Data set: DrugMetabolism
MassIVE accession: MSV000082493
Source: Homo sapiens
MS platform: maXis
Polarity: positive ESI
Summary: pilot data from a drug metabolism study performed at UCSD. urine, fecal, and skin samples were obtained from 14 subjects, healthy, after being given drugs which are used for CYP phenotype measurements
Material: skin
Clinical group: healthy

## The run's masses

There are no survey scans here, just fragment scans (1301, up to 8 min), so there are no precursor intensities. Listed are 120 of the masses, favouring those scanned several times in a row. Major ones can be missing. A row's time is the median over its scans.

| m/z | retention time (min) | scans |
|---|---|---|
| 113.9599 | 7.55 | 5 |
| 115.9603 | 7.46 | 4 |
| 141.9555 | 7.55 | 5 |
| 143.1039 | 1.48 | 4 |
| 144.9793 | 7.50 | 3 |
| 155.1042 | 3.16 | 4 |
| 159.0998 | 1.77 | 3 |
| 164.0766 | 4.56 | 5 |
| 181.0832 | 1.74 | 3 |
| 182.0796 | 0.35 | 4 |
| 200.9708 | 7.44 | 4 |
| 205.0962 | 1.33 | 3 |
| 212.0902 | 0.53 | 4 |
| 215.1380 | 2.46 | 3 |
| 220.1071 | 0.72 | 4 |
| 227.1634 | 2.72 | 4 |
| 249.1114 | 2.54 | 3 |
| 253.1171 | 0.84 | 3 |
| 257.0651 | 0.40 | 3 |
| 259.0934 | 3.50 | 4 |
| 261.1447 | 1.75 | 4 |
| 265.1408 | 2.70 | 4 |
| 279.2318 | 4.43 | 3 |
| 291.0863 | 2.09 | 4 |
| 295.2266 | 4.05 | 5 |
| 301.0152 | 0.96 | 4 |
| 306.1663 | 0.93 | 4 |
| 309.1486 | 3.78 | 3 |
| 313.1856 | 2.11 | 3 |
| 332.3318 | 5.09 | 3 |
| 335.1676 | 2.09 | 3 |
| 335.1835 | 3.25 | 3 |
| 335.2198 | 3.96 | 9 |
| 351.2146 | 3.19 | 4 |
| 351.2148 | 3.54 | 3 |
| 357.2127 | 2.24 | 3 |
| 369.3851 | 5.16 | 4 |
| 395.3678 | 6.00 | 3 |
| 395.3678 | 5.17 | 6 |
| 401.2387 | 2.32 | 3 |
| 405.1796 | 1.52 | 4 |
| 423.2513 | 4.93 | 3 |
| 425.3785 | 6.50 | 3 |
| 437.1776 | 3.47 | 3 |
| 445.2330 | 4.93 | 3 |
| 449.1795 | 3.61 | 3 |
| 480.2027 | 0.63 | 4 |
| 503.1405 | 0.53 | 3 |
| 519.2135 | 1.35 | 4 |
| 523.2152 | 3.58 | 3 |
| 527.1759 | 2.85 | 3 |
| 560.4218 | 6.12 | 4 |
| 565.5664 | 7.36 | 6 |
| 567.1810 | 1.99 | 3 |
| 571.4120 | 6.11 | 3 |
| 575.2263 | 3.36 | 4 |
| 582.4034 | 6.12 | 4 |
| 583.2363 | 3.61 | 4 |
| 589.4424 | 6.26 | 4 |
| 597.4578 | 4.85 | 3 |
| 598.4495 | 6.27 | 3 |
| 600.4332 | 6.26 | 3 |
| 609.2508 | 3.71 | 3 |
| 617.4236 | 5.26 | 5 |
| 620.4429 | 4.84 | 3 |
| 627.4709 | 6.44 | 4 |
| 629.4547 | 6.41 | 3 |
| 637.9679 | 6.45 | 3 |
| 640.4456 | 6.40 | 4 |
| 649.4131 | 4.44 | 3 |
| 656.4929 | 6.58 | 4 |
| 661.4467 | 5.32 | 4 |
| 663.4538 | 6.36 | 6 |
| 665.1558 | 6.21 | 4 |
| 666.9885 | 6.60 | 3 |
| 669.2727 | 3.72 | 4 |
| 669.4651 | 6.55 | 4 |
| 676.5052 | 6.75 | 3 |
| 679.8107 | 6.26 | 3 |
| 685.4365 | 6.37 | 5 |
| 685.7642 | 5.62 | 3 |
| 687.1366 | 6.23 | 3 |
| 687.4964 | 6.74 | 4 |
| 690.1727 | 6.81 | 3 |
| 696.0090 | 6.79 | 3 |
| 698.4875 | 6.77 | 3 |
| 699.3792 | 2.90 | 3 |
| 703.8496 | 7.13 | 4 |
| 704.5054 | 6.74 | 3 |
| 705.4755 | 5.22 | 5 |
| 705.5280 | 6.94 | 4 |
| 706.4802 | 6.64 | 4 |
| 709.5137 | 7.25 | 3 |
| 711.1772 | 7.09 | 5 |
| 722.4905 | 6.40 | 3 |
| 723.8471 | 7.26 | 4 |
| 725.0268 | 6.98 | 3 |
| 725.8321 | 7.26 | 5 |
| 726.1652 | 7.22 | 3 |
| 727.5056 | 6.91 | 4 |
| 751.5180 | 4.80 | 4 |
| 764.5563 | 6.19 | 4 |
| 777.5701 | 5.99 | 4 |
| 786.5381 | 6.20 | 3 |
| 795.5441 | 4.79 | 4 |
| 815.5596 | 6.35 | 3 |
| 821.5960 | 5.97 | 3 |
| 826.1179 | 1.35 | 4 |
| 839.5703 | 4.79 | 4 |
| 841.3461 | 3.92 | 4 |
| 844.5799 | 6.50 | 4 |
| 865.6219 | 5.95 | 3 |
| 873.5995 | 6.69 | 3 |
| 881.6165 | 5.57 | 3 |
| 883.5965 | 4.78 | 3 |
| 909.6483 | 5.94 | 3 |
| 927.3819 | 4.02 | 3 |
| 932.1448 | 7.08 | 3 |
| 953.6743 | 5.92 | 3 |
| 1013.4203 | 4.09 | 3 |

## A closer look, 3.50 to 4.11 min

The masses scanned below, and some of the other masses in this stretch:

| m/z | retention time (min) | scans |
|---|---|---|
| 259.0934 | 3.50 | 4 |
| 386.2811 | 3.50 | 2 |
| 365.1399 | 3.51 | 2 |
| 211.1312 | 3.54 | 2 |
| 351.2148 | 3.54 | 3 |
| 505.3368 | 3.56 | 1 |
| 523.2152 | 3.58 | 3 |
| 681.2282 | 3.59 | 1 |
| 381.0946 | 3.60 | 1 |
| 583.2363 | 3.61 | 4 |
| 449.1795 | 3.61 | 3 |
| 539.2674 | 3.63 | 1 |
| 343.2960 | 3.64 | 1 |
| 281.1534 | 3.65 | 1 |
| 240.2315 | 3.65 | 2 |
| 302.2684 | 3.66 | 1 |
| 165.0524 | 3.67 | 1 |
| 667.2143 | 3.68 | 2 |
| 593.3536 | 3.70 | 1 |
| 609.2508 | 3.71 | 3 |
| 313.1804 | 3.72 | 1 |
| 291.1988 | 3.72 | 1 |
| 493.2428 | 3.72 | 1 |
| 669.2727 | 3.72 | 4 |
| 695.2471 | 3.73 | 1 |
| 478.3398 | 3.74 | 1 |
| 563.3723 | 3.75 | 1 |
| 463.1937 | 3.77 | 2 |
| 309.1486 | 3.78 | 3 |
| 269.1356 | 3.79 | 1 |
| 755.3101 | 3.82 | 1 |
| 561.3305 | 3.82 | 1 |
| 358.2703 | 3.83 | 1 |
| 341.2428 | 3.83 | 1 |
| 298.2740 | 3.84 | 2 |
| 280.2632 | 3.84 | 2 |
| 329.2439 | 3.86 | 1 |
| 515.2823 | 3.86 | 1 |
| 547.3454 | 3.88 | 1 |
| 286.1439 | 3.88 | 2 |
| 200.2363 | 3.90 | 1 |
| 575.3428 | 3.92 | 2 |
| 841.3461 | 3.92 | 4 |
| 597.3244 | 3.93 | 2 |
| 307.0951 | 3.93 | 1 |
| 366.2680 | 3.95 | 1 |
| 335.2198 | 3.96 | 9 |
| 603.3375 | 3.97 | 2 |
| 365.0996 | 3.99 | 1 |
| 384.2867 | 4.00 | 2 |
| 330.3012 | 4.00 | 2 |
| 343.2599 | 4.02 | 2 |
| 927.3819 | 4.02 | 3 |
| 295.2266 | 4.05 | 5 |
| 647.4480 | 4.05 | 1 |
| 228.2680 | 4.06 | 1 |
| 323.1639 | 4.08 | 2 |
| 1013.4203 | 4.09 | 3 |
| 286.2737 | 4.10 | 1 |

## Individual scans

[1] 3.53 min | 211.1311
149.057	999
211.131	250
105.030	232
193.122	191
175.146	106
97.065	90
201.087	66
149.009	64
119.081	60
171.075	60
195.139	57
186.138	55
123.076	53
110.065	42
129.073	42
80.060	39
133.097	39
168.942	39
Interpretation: Ion formula C12H19O3+; adduct and structure open. A better scan would help confirm this. Much of the strong signal is not assigned to this ion.

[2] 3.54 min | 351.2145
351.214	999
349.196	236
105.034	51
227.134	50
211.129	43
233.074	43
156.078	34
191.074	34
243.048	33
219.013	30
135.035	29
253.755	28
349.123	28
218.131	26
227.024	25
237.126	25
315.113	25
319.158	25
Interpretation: Tentative composition C20H31O5+. A better scan would help confirm this.

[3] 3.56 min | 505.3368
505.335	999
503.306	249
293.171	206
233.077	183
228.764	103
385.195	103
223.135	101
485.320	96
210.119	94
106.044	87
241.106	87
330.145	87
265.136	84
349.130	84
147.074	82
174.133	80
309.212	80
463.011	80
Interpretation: Tentative composition C24H50NaO9+. Another ion of the same compound would help confirm this.

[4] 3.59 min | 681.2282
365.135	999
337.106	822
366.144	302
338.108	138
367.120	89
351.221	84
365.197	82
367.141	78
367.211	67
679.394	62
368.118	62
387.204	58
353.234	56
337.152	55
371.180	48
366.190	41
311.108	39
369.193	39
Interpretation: Candidate ion formulas, none certain: C32H42O14P+, score 0.13.

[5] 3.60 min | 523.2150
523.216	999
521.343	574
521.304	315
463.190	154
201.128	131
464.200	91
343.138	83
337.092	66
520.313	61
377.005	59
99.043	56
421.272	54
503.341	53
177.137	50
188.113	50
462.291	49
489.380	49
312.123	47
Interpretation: Tentative composition C24H36NaO11+. A better scan would help confirm this.

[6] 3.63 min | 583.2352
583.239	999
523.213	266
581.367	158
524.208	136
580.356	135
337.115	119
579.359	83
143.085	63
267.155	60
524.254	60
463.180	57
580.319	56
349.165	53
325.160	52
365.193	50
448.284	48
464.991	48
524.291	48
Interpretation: Tentative composition C26H40NaO13+. A better scan would help confirm this.

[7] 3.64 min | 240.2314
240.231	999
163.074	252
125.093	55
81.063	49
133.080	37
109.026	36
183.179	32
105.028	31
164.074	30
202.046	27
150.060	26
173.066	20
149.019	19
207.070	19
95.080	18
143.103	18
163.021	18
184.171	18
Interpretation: Tentative composition C15H30NO+. Possibly formed in the source.

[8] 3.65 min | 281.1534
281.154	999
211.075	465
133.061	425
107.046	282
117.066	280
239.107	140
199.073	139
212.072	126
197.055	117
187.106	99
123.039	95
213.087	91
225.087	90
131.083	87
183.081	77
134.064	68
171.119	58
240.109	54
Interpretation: Tentative composition C19H21O2+. A better scan would help confirm this.

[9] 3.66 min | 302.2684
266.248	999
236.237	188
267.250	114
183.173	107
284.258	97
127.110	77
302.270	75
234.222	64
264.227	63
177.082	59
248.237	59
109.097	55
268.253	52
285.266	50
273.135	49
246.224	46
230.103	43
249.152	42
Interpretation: Tentatively the lipid SPB 17:1;O3 (C17H35NO3, [M+H]+). (p = 0.64).
Peak formulas, by exact mass: 127.110 C8H15O+ (loss of C9H21NO2) | 183.173 C12H23O+ (loss of C5H13NO2) | 234.222 C16H28N+ | 236.237 C16H30N+ | 248.237 C17H30N+ (loss of 3 H2O) | 266.248 C17H32NO+ (loss of 2 H2O) | 284.258 C17H34NO2+ (loss of H2O) | 302.270 C17H36NO3+ (precursor)

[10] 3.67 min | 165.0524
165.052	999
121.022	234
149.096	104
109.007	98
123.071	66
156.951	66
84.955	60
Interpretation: Tentative composition C7H10NaO3+. A better scan would help confirm this.

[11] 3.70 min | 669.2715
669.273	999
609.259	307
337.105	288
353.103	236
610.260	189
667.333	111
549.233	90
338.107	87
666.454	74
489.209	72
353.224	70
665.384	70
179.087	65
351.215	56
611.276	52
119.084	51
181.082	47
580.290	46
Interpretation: Neutral losses: C6H12O6 to 489.209.

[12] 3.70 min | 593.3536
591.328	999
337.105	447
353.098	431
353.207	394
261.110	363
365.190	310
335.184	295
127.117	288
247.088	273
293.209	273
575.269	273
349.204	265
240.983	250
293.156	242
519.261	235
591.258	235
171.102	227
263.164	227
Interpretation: Tentative composition C29H53O12+. Another ion of the same compound would help confirm this. Much of the strong signal is not assigned to this ion.

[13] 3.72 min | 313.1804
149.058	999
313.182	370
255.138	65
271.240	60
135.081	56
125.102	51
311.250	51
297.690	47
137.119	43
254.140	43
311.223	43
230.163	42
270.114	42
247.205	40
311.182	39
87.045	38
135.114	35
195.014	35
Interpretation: Likely formula C20H24O3 ([M+H]+, ion C20H25O3+). (p = 0.79).
Peak formulas, by exact mass: 135.081 C9H11O+ (loss of C11H14O2) | 149.058 C9H9O2+ (loss of C11H16O) | 255.138 C17H19O2+ (loss of C3H6O)

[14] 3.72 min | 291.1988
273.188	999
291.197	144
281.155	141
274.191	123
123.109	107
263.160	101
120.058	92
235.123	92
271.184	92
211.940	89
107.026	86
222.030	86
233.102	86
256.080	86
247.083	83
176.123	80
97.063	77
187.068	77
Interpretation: Likely formula C15H30O3S ([M+H]+, ion C15H31O3S+). A better scan would help confirm this. (p = 0.72).
Peak formulas, by exact mass: 273.188 C15H29O2S+ (loss of H2O) | 291.197 C15H31O3S+ (precursor)

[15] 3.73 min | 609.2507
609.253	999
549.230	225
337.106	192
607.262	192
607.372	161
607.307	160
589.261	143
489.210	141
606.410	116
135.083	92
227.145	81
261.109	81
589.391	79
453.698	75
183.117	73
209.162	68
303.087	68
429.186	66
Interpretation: Tentative composition C28H42NaO13+. A better scan would help confirm this.

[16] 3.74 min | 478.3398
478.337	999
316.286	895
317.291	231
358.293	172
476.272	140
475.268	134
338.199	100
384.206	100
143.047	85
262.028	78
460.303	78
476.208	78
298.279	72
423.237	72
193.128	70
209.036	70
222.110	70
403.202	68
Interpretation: Tentatively the lipid HexCer 18:0;O2 (C24H47NO8, [M+H]+). A better scan would help confirm this. (p = 0.67).
Peak formulas, by exact mass: 143.047 C10H7O+ | 222.110 C12H16NO3+ | 316.286 C18H38NO3+ (loss of C6H10O5) | 358.293 C20H40NO4+ (loss of C4H8O4) | 478.337 C24H48NO8+ (precursor)

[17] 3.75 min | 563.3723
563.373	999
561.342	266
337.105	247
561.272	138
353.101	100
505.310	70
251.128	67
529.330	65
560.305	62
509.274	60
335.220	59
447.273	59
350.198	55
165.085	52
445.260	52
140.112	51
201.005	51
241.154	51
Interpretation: Tentative composition C27H56NaO10+. Another ion of the same compound would help confirm this.

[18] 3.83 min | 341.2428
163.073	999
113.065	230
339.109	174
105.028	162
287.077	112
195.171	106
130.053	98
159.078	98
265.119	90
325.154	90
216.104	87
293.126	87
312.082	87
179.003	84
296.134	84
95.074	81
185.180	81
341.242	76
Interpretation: Tentative composition C18H33N2O4+. Another ion of the same compound would help confirm this.

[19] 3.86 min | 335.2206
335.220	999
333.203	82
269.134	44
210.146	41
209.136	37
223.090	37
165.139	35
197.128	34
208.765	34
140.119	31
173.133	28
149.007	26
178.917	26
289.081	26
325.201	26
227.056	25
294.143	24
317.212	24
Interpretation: Tentative composition C20H31O4+. A better scan would help confirm this.

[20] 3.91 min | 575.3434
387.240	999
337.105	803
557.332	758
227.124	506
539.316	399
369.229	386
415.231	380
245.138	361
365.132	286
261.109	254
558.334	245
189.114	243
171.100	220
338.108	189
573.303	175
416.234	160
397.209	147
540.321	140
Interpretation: Tentative composition C29H51O11+.
Peak formulas, by exact mass: 171.100 C9H15O3+ | 227.124 C12H19O4+ | 245.138 C12H21O5+ | 261.109 C15H17O4+ | 369.229 C20H33O6+ | 387.240 C20H35O7+ (loss of C9H16O4) | 397.209 C17H33O10+ (loss of C12H18O) | 415.231 C21H35O8+ (loss of C8H16O3) | 539.316 C29H47O9+ (loss of 2 H2O) | 557.332 C29H49O10+ (loss of H2O)

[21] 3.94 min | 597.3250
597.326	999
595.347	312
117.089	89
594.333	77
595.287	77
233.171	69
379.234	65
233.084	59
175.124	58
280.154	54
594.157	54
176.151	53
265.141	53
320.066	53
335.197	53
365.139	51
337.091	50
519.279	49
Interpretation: Ion formula C29H50NaO11+; adduct and structure open. A better scan would help confirm this.

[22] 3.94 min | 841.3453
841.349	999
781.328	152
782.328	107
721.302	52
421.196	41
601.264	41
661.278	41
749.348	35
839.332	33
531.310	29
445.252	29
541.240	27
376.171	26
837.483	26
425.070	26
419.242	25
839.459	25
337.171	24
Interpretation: Neutral losses: C2H4O2 to 781.328, C6H12O6 to 661.278.

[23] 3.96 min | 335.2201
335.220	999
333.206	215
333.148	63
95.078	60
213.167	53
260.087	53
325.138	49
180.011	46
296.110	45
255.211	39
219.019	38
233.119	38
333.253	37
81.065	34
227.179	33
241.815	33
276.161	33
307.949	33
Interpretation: Tentative composition C18H32NaO4+. A better scan would help confirm this.

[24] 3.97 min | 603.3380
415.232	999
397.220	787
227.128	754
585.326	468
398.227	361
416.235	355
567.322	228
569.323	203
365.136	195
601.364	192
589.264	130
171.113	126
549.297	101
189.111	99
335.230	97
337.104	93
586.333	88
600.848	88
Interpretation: Tentative composition C30H51O12+.
Peak formulas, by exact mass: 189.111 C9H17O4+ | 227.128 C12H19O4+ | 397.220 C21H33O7+ | 415.232 C21H35O8+ (loss of C9H16O4) | 585.326 C30H49O11+ (loss of H2O)

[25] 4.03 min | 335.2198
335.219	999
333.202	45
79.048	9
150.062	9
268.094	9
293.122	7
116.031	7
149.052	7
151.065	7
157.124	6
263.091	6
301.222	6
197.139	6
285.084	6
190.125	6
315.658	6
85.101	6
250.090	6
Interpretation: Tentative composition C18H32NaO4+. A better scan would help confirm this.

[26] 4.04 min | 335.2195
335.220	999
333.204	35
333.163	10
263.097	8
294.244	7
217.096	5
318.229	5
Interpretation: Tentative composition C18H32NaO4+. A better scan would help confirm this.

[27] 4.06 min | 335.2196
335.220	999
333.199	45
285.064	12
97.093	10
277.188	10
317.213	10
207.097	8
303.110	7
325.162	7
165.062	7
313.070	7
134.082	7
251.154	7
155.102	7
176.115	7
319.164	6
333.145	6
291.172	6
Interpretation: Tentative composition C18H32NaO4+. A better scan would help confirm this.

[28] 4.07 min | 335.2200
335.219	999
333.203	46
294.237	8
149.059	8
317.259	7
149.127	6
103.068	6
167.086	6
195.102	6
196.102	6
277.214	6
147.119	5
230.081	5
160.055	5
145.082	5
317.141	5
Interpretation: Tentative composition C18H32NaO4+. A better scan would help confirm this.

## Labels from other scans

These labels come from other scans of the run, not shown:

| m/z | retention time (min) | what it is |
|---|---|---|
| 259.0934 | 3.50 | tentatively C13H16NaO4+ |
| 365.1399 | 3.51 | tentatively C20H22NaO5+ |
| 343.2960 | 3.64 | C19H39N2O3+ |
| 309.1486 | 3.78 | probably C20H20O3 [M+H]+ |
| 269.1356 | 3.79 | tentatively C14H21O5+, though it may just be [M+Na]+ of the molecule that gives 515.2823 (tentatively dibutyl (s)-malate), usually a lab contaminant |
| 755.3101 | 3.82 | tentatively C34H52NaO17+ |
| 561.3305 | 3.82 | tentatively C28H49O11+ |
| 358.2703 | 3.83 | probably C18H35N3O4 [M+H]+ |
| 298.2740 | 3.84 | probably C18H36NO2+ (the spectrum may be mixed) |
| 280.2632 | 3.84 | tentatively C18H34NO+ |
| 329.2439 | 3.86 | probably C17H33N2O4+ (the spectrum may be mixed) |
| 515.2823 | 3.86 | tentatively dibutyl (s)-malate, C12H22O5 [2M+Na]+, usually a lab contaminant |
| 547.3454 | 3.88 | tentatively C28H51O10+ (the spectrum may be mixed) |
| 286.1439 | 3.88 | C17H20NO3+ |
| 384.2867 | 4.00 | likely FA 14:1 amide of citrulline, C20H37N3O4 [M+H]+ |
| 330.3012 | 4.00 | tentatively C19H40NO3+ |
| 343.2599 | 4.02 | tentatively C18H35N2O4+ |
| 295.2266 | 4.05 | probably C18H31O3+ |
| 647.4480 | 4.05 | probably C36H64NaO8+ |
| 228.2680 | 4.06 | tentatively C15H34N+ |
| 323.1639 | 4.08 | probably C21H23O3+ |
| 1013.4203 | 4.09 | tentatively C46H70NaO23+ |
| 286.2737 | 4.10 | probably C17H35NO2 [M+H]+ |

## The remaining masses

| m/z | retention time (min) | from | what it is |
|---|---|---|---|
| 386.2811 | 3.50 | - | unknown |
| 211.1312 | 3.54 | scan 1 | probably C12H19O3+ (the spectrum may be mixed) |
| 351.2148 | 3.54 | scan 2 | tentatively C20H31O5+ |
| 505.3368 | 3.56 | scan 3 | tentatively C24H50NaO9+ |
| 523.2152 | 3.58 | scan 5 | tentatively C24H36NaO11+ |
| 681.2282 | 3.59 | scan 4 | unknown |
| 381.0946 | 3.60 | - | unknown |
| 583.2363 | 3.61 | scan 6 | tentatively C26H40NaO13+ |
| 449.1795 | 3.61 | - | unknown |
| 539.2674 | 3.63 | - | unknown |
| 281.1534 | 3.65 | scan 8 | tentatively C19H21O2+ |
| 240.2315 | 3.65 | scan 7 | tentatively C15H30NO+ |
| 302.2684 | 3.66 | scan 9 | tentatively SPB 17:1;O3, C17H35NO3 [M+H]+ |
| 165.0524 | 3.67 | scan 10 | tentatively C7H10NaO3+ |
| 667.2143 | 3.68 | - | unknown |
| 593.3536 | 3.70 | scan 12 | tentatively C29H53O12+ (the spectrum may be mixed) |
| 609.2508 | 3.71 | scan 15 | tentatively C28H42NaO13+ |
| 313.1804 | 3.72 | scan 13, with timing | probably C20H24O3 [M+H]+, though it may just be [M+Na]+ of the molecule that gives 291.1988 (C15H30O3S) |
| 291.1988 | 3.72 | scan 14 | probably C15H30O3S [M+H]+ |
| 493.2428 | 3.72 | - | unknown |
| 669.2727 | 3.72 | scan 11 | unknown |
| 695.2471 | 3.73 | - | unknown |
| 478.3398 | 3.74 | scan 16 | tentatively HexCer 18:0;O2, C24H47NO8 [M+H]+ |
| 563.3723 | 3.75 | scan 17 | tentatively C27H56NaO10+ |
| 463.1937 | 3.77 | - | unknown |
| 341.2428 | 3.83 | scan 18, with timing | probably [M+H-NH3]+ of the molecule that gives 358.2703 (C18H35N3O4) |
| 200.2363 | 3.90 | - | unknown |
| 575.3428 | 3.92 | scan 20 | tentatively C29H51O11+ |
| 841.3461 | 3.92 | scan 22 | unknown |
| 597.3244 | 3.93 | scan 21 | probably C29H50NaO11+ |
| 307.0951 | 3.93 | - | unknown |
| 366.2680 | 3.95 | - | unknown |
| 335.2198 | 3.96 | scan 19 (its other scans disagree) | tentatively C20H31O4+ |
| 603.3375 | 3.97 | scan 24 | tentatively C30H51O12+ |
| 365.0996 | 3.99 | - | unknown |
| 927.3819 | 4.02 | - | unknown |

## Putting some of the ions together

- At 3.83 min, 2 masses probably come from one molecule, C18H35N3O4: 358.2703 [M+H]+ and 341.2428 [M+H-NH3]+.